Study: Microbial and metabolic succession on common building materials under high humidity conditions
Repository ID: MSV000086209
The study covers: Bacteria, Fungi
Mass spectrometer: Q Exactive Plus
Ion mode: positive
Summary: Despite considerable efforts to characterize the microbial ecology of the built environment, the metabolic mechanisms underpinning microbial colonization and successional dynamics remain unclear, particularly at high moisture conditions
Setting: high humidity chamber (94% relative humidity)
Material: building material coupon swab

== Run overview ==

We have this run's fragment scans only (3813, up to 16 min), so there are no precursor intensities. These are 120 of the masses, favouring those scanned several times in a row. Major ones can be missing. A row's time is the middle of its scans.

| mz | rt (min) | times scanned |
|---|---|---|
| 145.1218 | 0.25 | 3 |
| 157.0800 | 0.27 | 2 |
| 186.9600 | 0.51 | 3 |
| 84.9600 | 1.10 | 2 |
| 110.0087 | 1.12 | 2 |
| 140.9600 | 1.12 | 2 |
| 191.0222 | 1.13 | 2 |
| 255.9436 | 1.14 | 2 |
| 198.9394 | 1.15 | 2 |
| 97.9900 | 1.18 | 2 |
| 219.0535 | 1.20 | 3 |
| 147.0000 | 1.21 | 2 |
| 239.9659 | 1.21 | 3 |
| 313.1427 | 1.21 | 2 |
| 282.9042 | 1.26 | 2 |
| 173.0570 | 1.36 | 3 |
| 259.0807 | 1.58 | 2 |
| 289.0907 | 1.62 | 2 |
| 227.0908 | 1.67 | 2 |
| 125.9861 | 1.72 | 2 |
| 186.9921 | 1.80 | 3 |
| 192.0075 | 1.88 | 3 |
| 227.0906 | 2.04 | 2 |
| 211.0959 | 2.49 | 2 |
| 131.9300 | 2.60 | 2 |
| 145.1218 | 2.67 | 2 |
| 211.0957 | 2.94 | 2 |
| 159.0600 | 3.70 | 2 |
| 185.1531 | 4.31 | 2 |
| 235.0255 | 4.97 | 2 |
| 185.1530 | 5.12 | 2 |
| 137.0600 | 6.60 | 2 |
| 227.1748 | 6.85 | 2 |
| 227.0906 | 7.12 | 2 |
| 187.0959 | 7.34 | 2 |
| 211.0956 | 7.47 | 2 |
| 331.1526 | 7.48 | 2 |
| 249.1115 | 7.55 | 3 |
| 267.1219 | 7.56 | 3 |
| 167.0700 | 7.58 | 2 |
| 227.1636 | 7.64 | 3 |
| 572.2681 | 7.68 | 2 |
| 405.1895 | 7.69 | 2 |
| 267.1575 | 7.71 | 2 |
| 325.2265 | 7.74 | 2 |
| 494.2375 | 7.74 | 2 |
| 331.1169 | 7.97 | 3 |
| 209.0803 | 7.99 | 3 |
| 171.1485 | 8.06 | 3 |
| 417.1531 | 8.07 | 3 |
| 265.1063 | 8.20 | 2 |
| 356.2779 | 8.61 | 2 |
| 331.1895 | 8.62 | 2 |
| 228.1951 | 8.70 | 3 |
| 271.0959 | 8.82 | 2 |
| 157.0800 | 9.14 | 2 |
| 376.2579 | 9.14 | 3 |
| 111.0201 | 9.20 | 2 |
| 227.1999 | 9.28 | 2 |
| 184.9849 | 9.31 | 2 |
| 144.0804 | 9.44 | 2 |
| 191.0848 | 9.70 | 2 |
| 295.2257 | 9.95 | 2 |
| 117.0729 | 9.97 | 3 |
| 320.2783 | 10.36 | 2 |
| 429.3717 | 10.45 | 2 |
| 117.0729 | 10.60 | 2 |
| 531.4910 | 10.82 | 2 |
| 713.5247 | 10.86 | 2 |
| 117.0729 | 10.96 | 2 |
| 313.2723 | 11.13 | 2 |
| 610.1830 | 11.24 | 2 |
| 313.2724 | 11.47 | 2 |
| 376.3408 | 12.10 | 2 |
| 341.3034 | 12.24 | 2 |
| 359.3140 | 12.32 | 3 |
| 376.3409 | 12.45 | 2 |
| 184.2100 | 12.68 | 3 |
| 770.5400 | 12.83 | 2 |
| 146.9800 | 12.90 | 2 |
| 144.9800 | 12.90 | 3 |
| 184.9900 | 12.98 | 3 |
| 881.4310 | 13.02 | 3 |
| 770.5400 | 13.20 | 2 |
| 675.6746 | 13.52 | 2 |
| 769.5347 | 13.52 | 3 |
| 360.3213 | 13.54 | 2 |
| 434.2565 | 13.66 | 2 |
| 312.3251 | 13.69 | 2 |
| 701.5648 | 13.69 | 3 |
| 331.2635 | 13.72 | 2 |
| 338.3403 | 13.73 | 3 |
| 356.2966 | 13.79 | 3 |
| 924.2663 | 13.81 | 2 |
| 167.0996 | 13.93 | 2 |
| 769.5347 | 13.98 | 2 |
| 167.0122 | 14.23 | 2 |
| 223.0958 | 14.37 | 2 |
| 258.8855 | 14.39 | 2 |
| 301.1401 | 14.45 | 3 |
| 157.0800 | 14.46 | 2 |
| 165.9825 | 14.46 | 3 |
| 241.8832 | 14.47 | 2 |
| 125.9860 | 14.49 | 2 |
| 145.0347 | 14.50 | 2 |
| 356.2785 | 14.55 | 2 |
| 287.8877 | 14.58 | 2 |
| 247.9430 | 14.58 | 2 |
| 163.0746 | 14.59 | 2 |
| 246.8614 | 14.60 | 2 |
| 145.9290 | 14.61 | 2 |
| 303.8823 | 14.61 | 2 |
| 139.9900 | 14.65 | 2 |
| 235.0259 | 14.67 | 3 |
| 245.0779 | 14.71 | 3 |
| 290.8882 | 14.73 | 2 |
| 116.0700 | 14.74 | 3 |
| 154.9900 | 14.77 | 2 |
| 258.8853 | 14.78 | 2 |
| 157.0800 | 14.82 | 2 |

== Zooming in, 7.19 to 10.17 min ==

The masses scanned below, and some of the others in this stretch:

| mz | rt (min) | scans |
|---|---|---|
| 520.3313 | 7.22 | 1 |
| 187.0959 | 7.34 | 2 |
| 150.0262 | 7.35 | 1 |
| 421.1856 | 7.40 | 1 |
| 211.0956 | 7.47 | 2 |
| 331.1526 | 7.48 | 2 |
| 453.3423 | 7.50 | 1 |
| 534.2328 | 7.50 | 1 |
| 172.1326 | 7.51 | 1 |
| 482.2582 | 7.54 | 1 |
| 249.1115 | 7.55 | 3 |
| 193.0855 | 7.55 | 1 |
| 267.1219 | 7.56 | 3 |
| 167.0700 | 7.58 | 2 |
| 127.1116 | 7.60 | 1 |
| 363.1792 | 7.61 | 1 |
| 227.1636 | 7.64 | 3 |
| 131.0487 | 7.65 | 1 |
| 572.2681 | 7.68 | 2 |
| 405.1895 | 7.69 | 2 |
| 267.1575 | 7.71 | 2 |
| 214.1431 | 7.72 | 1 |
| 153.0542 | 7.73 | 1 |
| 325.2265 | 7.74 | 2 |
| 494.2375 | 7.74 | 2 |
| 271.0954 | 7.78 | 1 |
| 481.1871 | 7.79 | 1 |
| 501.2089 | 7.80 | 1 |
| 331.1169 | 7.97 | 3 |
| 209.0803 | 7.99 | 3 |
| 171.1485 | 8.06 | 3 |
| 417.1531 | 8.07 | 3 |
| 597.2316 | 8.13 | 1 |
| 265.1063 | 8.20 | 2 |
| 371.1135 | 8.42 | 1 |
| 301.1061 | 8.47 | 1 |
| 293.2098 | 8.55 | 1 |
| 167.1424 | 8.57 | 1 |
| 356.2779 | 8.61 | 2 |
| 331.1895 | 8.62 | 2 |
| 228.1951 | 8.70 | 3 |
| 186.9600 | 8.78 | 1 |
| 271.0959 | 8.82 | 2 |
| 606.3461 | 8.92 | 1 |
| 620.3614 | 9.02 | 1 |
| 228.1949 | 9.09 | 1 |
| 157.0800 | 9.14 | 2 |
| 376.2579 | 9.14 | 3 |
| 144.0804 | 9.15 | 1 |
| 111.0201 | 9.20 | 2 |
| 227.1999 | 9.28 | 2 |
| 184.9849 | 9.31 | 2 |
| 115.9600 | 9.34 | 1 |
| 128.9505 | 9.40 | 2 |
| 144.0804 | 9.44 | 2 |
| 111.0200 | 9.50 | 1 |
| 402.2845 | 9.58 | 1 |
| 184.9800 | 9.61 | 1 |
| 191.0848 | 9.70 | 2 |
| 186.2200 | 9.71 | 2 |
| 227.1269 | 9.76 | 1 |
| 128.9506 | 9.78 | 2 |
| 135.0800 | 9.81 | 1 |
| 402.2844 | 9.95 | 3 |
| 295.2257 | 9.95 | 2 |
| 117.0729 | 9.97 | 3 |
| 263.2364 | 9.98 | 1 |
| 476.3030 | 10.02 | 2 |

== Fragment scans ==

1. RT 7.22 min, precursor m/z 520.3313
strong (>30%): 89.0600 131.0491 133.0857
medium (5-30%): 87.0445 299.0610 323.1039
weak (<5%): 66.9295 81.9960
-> undecaethylene glycol, OCCOCCOCCOCCOCCOCCOCCOCCOCCOCCOCCO; C22H46O12, [M+NH4]+. No standard was run. Likely class: Organooxygen compounds.
Chance of each structure for C22H46O12 [M+NH4]+:
- undecaethylene glycol, OCCOCCOCCOCCOCCOCCOCCOCCOCCOCCOCCO, p=0.92
- other, p=0.08
Peaks:
- 87.0445 C4H7O2+
- 89.0600 C4H9O2+
- 131.0491 C9H7O+
- 133.0857 C6H13O3+

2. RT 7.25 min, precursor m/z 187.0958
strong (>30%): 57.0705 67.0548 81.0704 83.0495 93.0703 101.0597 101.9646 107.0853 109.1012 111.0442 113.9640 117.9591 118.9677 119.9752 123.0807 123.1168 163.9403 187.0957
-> Composition C9H15O4+; not identified further.
Peaks:
- 57.0705 C4H9+ (loss of C5H6O4)
- 67.0548 C5H7+ (loss of C4H8O4)
- 81.0704 C6H9+ (loss of C3H6O4)
- 83.0495 C5H7O+ (loss of C4H8O3)
- 93.0703 C7H9+ (loss of C2H6O4)
- 101.0597 C5H9O2+ (loss of C4H6O2)
- 107.0853 C8H11+ (loss of CH4O4)
- 109.1012 C8H13+ (loss of CH2O4)
- 111.0442 C6H7O2+ (loss of C3H8O2)
- 123.0807 C8H11O+ (loss of CH2O2 + H2O)
- 187.0957 C9H15O4+ (precursor)

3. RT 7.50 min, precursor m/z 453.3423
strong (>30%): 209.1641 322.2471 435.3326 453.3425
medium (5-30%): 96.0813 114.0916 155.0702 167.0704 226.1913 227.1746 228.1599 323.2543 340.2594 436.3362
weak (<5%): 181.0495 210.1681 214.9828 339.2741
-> Composition C24H45N4O4+; not identified further. Likely class: Lactams.
Peaks:
- 96.0813 C6H10N+
- 114.0916 C6H12NO+
- 155.0702 C8H11O3+
- 167.0704 C9H11O3+
- 209.1641 C12H21N2O+
- 226.1913 C12H24N3O+
- 227.1746 C12H23N2O2+
- 228.1599 C12H22NO3+
- 322.2471 C18H32N3O2+ (loss of C6H13NO2)
- 340.2594 C18H34N3O3+ (loss of C6H11NO)
- 435.3326 C24H43N4O3+ (loss of H2O)
- 453.3425 C24H45N4O4+ (precursor)

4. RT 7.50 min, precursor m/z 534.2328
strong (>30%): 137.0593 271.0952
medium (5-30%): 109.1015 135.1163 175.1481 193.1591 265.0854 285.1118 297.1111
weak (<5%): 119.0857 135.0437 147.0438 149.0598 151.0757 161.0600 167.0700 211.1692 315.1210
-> Likely formula C27H32O10 ([M+NH4]+, ion C27H36NO10+). Likely class: Dibenzylbutane lignans.
Chance of each structure for C27H32O10 [M+NH4]+:
- COc1cc(C(O)C(CO)Oc2ccc(C(O)C(CO)c3ccc(O)c(OC)c3)cc2OC)ccc1O, p=0.44
- COc1cc(C(O)C(CO)Oc2ccc(C(O)C(CO)Oc3ccccc3OC)cc2OC)ccc1O, p=0.06
- other, p=0.50
Peaks:
- 109.1015 C8H13+
- 135.1163 C10H15+
- 137.0593 C8H9O2+
- 175.1481 C13H19+
- 193.1591 C13H21O+
- 265.0854 C17H13O3+
- 271.0952 C16H15O4+
- 285.1118 C17H17O4+
- 297.1111 C18H17O4+

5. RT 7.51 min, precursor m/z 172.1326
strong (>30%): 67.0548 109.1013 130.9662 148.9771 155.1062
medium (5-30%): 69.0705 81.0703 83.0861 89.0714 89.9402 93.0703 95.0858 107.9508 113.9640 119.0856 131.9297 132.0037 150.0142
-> Likely formula C9H14O2 ([M+NH4]+, ion C9H18NO2+).
Peaks:
- 67.0548 C5H7+ (loss of C4H11NO2)
- 69.0705 C5H9+ (loss of C4H9NO2)
- 81.0703 C6H9+ (loss of C3H9NO2)
- 83.0861 C6H11+ (loss of C3H7NO2)
- 93.0703 C7H9+
- 95.0858 C7H11+ (loss of C2H7NO2)
- 109.1013 C8H13+ (loss of CH5NO2)
- 119.0856 C9H11+ (loss of 2 H2O + NH3)
- 155.1062 C9H15O2+ (loss of NH3)

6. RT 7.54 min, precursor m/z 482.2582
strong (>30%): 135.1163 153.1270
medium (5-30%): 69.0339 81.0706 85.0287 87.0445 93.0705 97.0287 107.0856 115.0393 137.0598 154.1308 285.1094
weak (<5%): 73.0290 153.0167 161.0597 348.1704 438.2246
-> Likely formula C21H36O11 ([M+NH4]+, ion C21H40NO11+).
Chance of each structure for C21H36O11 [M+NH4]+:
- C=CC1(C)CCC(C(C)(C)OC2OC(COC3OCC(O)(CO)C3O)C(O)C(O)C2O)O1, p=0.13
- CC1(C)C2CCC(O)(COC3OC(COC4OCC(O)(CO)C4O)C(O)C(O)C3O)C1C2, p=0.04
- CC1(C)OC2(C)CCC1CC2OC1OC(COC2OCC(O)(CO)C2O)C(O)C(O)C1O, p=0.04
- Linalool oxide D 3-[apiosyl-(1->6)-glucoside], C=CC1(C)CCC(OC2OC(COC3OCC(O)(CO)C3O)C(O)C(O)C2O)C(C)(C)O1, p=0.04
- other, p=0.75
Peaks:
- 69.0339 C4H5O+
- 73.0290 C3H5O2+
- 81.0706 C6H9+
- 85.0287 C4H5O2+
- 87.0445 C4H7O2+
- 93.0705 C7H9+
- 97.0287 C5H5O2+
- 107.0856 C8H11+
- 115.0393 C5H7O3+
- 135.1163 C10H15+
- 137.0598 C8H9O2+
- 153.1270 C10H17O+
- 161.0597 C10H9O2+

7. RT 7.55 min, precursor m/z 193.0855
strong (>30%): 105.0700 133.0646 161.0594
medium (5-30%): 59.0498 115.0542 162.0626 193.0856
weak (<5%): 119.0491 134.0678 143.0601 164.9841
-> Composition C11H13O3+; not identified further. Likely class: Phenols.
Peaks:
- 59.0498 C3H7O+ (loss of C8H6O2)
- 105.0700 C8H9+ (loss of C3H4O3)
- 115.0542 C9H7+ (loss of C2H6O3)
- 119.0491 C8H7O+ (loss of C3H6O2)
- 133.0646 C9H9O+ (loss of C2H4O2)
- 161.0594 C10H9O2+ (loss of CH4O)
- 193.0856 C11H13O3+ (precursor)

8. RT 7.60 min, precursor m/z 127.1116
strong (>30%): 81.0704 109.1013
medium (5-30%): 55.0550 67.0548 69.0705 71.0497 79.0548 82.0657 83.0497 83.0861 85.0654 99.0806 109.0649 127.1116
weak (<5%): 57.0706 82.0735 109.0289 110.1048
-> Composition C8H15O+; not identified further.
Peaks:
- 55.0550 C4H7+ (loss of C4H8O)
- 57.0706 C4H9+ (loss of C4H6O)
- 67.0548 C5H7+ (loss of C3H8O)
- 69.0705 C5H9+ (loss of C3H6O)
- 71.0497 C4H7O+ (loss of C4H8)
- 79.0548 C6H7+
- 81.0704 C6H9+ (loss of C2H6O)
- 83.0497 C5H7O+ (loss of C3H8)
- 83.0861 C6H11+ (loss of C2H4O)
- 85.0654 C5H9O+ (loss of C3H6)
- 99.0806 C6H11O+ (loss of C2H4)
- 109.1013 C8H13+ (loss of H2O)
- 127.1116 C8H15O+ (precursor)

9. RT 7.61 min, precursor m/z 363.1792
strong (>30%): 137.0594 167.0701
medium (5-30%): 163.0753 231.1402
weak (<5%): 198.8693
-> Likely formula C20H26O6 ([M+H]+, ion C20H27O6+).
Chance of each structure for C20H26O6 [M+H]+:
- Secoisolariciresinol, COc1cc(CC(CO)C(CO)Cc2ccc(O)c(OC)c2)ccc1O, p=0.17
- Ligraminol E, COc1cc(CC(CO)Oc2ccc(CCCO)cc2OC)ccc1O, p=0.06
- other, p=0.77
Peaks:
- 137.0594 C8H9O2+
- 163.0753 C10H11O2+
- 167.0701 C9H11O3+ (loss of C11H16O3)

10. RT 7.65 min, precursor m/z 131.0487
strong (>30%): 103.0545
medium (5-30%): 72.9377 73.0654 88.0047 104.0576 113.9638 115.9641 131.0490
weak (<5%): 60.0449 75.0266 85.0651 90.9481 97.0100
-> Composition C9H7O+; not identified further.
Peaks:
- 103.0545 C8H7+ (loss of CO)
- 131.0490 C9H7O+ (precursor)

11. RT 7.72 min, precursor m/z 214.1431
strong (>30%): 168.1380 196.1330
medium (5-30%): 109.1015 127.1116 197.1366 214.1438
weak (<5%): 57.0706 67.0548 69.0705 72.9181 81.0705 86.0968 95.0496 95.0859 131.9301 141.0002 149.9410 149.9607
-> Composition C11H20NO3+; not identified further.
Peaks:
- 95.0496 C6H7O+ (loss of C5H13NO2)
- 109.1015 C8H13+ (loss of C3H7NO3)
- 127.1116 C8H15O+ (loss of C3H5NO2)
- 168.1380 C10H18NO+ (loss of CH2O2)
- 196.1330 C11H18NO2+ (loss of H2O)
- 214.1438 C11H20NO3+ (precursor)

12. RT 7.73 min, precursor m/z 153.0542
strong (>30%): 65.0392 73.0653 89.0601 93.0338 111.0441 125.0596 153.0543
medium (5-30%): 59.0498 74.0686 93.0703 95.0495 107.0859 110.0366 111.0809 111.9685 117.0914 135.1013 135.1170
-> C8H8O3, [M+H]+: Vanillin or an isomer (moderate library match). COc1cc(C=O)ccc1O Ambiguous: 3-Hydroxyphenylacetic acid (O=C(O)Cc1cccc(O)c1) fits too. Compound class: Benzenoids / Phenols.
Peaks:
- 65.0392 C5H5+ (loss of C3H4O3)
- 93.0338 C6H5O+ (loss of C2H4O2)
- 111.0441 C6H7O2+ (loss of C2H2O)
- 125.0596 C7H9O2+ (loss of CO)
- 153.0543 C8H9O3+ (precursor)

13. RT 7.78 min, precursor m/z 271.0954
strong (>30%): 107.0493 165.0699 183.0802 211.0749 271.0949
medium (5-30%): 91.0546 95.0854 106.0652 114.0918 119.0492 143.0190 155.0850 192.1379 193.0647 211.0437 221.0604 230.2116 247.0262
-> Composition C16H15O4+; not identified further.
Peaks:
- 91.0546 C7H7+ (loss of C9H8O4)
- 107.0493 C7H7O+ (loss of C9H8O3)
- 119.0492 C8H7O+ (loss of C8H8O3)
- 155.0850 C12H11+ (loss of C4H4O4)
- 165.0699 C13H9+ (loss of C3H6O4)
- 183.0802 C13H11O+ (loss of C3H4O3)
- 193.0647 C14H9O+ (loss of C2H6O3)
- 211.0749 C14H11O2+ (loss of C2H4O2)
- 221.0604 C15H9O2+
- 271.0949 C16H15O4+ (precursor)

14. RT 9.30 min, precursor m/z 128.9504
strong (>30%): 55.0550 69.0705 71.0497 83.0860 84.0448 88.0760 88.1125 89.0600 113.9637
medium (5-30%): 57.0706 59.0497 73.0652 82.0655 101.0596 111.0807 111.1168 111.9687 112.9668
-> Not annotated.

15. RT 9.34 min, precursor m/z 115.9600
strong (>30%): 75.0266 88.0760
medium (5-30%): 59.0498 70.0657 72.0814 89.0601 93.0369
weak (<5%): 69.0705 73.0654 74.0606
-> Not annotated.

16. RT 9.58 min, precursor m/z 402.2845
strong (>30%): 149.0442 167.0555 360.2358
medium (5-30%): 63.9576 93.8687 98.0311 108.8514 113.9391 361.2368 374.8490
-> Reads as siloxane background ion.

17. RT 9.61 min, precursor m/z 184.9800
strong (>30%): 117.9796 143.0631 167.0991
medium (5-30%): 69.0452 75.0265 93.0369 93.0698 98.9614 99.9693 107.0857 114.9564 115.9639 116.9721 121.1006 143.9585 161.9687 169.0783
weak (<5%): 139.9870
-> Not annotated.

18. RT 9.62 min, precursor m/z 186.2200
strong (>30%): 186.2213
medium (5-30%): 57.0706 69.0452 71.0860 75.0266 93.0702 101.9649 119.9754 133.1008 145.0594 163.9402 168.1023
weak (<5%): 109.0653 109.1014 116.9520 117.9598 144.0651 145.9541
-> Best ion formula, uncertain: C12H28N+.

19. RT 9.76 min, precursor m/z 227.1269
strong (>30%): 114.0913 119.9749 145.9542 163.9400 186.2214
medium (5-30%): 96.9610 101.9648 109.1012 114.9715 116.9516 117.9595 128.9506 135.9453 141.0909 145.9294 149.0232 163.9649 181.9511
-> Best ion formula, uncertain: C12H19O4+. A better scan would help confirm this. Much of the strong signal is not assigned to this ion.

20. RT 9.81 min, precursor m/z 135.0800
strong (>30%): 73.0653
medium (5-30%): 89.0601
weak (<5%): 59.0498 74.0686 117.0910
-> Composition C9H11O+; not identified further.

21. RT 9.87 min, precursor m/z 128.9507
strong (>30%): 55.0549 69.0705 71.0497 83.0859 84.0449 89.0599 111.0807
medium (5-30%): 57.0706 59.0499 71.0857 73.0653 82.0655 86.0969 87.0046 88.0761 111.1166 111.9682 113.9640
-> Unknown.

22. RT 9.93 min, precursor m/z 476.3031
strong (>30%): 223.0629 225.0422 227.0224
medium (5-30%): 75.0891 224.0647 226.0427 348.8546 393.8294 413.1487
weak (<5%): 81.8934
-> Reads as siloxane background ion.

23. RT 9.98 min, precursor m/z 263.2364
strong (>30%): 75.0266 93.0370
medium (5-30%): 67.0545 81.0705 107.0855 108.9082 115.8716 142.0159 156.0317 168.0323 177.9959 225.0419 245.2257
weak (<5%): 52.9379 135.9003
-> Composition C18H31O+; not identified further. A better scan would help confirm this. Much of the strong signal is not assigned to this ion.

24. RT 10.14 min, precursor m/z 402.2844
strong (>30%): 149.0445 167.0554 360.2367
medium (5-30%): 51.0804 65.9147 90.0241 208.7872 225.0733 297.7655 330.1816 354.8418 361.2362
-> Reads as siloxane background ion.

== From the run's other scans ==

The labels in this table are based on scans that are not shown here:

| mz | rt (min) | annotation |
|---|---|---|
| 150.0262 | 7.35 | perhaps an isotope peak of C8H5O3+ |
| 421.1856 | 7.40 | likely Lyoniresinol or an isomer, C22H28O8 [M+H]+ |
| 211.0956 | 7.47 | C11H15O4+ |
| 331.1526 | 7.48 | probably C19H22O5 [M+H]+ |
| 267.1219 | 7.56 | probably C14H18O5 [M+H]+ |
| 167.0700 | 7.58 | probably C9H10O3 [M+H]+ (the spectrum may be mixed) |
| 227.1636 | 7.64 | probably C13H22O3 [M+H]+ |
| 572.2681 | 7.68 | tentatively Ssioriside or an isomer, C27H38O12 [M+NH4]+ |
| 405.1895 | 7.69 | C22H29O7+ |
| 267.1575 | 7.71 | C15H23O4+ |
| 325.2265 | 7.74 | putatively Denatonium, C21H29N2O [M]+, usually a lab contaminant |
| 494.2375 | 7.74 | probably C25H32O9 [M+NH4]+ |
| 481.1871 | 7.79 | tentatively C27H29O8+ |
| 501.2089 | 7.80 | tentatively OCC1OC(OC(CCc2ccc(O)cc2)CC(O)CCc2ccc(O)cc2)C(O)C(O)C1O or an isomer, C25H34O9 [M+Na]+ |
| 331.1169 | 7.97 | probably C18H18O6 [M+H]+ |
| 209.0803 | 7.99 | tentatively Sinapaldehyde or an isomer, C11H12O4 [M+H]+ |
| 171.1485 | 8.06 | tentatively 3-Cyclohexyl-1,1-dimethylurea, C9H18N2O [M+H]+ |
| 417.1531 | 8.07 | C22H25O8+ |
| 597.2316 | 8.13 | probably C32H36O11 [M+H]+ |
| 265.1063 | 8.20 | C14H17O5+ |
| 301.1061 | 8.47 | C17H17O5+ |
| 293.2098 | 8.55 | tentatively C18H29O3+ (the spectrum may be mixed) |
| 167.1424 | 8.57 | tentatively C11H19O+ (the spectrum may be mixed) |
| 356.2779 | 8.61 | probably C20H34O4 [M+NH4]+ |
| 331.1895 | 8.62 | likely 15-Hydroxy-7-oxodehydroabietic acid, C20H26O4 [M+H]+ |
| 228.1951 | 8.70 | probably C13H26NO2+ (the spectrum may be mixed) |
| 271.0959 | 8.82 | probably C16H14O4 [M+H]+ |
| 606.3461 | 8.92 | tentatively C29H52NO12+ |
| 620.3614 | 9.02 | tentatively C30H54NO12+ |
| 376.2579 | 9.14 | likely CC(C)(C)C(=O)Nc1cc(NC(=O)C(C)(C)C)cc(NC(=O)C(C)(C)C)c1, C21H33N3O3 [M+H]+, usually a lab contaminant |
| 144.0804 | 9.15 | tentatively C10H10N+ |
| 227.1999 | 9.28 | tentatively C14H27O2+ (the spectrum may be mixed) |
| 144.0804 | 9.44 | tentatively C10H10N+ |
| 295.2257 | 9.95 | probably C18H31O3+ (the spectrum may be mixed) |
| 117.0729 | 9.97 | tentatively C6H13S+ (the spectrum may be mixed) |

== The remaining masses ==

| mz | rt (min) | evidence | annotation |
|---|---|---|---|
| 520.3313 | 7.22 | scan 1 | undecaethylene glycol, C22H46O12 [M+NH4]+, usually a lab contaminant |
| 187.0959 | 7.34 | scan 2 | C9H15O4+ |
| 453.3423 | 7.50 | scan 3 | C24H45N4O4+ |
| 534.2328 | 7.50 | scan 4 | probably C27H32O10 [M+NH4]+ |
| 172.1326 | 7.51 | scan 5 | probably C9H14O2 [M+NH4]+ |
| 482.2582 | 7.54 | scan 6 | probably C21H36O11 [M+NH4]+ |
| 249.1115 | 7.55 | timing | probably [M+H-H2O]+ of the molecule that gives 267.1219 (C14H18O5) |
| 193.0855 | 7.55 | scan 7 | C11H13O3+ |
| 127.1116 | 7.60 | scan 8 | C8H15O+ |
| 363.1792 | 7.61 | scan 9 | probably C20H26O6 [M+H]+ |
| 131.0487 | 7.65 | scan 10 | C9H7O+ |
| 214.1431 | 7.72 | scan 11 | C11H20NO3+ |
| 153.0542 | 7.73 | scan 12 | tentatively Vanillin or an isomer, C8H8O3 [M+H]+ |
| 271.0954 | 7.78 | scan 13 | C16H15O4+ |
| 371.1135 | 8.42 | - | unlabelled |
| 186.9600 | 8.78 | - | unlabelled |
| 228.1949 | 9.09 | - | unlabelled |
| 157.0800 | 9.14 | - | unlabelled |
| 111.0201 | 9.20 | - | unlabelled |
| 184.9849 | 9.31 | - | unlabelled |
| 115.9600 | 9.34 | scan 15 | unlabelled |
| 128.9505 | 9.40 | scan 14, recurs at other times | unlabelled (perhaps background, or a peak's tail) |
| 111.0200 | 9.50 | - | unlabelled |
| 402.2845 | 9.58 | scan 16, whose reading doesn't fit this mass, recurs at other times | unlabelled (perhaps background, or a peak's tail) |
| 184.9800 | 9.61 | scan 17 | unlabelled |
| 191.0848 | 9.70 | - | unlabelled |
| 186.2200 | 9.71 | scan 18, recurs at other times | tentatively C12H28N+ (perhaps background, or a peak's tail) |
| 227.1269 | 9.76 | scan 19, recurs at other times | tentatively C12H19O4+ (the spectrum may be mixed) (perhaps background, or a peak's tail) |
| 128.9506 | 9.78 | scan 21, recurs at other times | unlabelled (perhaps background, or a peak's tail) |
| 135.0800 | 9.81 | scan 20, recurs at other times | probably C9H11O+ (perhaps background, or a peak's tail) |
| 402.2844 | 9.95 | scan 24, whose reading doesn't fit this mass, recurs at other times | unlabelled (perhaps background, or a peak's tail) |
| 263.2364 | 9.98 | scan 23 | probably C18H31O+ (the spectrum may be mixed) |
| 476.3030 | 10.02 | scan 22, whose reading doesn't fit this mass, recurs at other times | unlabelled (perhaps background, or a peak's tail) |

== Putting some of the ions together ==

- At 7.56 min, 2 masses probably come from one molecule, C14H18O5: 267.1219 [M+H]+ and 249.1115 [M+H-H2O]+.